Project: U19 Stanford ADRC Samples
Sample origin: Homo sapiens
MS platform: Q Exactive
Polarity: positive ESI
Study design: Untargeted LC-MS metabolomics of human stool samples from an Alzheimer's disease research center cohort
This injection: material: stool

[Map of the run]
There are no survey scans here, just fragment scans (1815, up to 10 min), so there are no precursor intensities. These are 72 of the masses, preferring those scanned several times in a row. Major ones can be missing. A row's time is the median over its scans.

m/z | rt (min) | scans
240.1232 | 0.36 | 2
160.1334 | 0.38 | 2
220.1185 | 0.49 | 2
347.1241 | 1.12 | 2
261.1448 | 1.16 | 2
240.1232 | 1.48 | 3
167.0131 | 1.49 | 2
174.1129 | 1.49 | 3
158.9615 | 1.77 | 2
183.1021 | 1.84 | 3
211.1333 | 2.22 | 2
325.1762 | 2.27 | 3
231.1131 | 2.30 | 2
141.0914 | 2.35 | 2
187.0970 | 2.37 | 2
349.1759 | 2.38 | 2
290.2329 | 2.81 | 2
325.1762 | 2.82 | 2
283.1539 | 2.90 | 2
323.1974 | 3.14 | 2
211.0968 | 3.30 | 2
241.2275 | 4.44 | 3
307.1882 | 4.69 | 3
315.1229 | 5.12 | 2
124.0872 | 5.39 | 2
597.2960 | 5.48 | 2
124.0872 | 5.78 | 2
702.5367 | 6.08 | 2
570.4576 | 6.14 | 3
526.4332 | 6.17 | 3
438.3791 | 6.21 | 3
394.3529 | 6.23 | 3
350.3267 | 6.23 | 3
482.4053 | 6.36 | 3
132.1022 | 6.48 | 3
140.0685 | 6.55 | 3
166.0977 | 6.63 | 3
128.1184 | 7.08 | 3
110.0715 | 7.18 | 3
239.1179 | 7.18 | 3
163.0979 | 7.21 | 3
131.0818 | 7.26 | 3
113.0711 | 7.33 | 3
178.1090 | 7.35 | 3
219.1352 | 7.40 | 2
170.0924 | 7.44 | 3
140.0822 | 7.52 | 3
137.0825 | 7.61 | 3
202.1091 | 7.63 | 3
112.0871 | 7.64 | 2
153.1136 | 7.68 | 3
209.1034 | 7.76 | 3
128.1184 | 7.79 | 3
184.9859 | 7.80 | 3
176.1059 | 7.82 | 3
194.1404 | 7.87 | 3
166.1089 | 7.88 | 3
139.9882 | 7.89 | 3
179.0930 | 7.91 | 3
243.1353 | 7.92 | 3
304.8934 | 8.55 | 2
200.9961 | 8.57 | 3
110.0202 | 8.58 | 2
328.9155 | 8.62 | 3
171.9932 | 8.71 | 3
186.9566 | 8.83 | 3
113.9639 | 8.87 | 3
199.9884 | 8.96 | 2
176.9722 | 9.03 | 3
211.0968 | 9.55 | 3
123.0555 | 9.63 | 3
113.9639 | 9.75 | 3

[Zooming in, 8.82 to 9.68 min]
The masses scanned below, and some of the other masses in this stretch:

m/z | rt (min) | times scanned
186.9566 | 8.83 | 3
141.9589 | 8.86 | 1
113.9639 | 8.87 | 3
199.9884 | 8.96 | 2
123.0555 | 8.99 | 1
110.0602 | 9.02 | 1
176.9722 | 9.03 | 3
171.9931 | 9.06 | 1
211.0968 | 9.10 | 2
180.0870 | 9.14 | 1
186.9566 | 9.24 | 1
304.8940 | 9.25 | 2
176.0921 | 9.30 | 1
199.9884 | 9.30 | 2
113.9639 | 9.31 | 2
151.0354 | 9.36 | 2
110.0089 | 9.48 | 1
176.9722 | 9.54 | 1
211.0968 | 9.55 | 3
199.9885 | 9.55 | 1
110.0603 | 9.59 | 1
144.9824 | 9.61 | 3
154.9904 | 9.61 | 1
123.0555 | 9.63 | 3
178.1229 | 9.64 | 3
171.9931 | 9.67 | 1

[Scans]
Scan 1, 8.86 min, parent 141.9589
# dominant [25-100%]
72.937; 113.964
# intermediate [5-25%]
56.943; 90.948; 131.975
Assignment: Likely inorganic or metal-containing ion.

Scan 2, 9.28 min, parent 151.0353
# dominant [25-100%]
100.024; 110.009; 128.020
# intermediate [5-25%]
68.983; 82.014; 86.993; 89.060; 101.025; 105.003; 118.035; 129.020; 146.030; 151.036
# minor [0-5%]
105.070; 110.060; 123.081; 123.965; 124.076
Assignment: Probably not a sample metabolite as such: magnesium adduct ion, MgC5H7N2O2+.

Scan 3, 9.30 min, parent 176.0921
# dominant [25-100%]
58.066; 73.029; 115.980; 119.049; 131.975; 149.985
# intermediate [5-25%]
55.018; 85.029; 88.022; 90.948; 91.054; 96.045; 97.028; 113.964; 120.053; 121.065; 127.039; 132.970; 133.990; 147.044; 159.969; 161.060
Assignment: Tentative composition C7H14NO4+. This spectrum alone may not be enough to confirm it. Much of the strong signal is not assigned to this ion.

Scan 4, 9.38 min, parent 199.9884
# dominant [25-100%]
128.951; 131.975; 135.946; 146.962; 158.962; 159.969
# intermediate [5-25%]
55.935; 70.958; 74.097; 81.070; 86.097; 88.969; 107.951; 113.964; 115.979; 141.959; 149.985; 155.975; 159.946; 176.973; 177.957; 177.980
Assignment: Likely inorganic or metal-containing ion.

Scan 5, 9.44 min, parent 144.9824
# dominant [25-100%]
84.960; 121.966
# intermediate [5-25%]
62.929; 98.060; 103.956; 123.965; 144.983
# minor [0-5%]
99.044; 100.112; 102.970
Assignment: Likely inorganic or metal-containing ion.

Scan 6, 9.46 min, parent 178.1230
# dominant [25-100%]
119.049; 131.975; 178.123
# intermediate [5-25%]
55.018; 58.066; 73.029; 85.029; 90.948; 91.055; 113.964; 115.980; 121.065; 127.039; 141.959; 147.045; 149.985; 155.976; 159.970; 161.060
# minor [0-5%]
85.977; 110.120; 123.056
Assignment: Tentative composition C11H16NO+.

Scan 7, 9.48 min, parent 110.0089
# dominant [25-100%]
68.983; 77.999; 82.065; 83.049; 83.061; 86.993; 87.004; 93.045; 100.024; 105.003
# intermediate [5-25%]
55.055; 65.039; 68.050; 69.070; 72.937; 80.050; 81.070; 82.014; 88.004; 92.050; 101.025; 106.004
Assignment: Probably not a sample metabolite as such: magnesium adduct ion, MgC3H4NO2+.

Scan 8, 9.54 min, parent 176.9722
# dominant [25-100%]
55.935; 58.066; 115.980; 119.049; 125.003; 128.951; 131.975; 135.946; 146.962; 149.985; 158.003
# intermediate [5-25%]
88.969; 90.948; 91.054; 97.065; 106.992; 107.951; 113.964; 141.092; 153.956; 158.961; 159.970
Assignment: Likely inorganic or metal-containing ion.

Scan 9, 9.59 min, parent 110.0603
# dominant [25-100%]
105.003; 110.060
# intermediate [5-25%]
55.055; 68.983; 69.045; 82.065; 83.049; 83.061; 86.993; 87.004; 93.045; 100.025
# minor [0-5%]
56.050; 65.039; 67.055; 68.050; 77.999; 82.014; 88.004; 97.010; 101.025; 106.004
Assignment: The ion is C6H8NO+. This scan alone may not settle the call.

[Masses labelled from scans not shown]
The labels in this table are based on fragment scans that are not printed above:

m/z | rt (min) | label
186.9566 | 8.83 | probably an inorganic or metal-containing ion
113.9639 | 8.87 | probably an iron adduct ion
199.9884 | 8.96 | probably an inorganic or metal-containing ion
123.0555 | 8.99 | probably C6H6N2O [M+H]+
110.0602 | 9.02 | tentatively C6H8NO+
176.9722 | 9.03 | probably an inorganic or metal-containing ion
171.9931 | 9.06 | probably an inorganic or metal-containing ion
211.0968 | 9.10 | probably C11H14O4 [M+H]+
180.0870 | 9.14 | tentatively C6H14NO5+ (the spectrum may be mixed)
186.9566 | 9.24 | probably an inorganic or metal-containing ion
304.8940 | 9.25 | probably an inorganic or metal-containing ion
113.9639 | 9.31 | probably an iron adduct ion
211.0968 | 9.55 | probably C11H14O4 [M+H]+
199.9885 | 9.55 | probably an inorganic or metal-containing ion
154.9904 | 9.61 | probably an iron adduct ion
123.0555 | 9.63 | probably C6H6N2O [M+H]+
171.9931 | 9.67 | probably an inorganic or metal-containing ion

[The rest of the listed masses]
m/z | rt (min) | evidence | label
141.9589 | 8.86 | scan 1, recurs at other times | probably an inorganic or metal-containing ion (perhaps background, or a peak's tail)
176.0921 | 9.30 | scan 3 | tentatively C7H14NO4+ (the spectrum may be mixed)
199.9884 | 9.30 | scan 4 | probably an inorganic or metal-containing ion
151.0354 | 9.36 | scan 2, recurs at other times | probably a magnesium adduct ion (perhaps background, or a peak's tail)
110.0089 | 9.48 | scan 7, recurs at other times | probably a magnesium adduct ion (perhaps background, or a peak's tail)
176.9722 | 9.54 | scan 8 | probably an inorganic or metal-containing ion
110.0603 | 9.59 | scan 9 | probably C6H8NO+
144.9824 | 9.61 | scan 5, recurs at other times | probably an inorganic or metal-containing ion (perhaps background, or a peak's tail)
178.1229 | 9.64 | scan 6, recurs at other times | tentatively C11H16NO+ (perhaps background, or a peak's tail)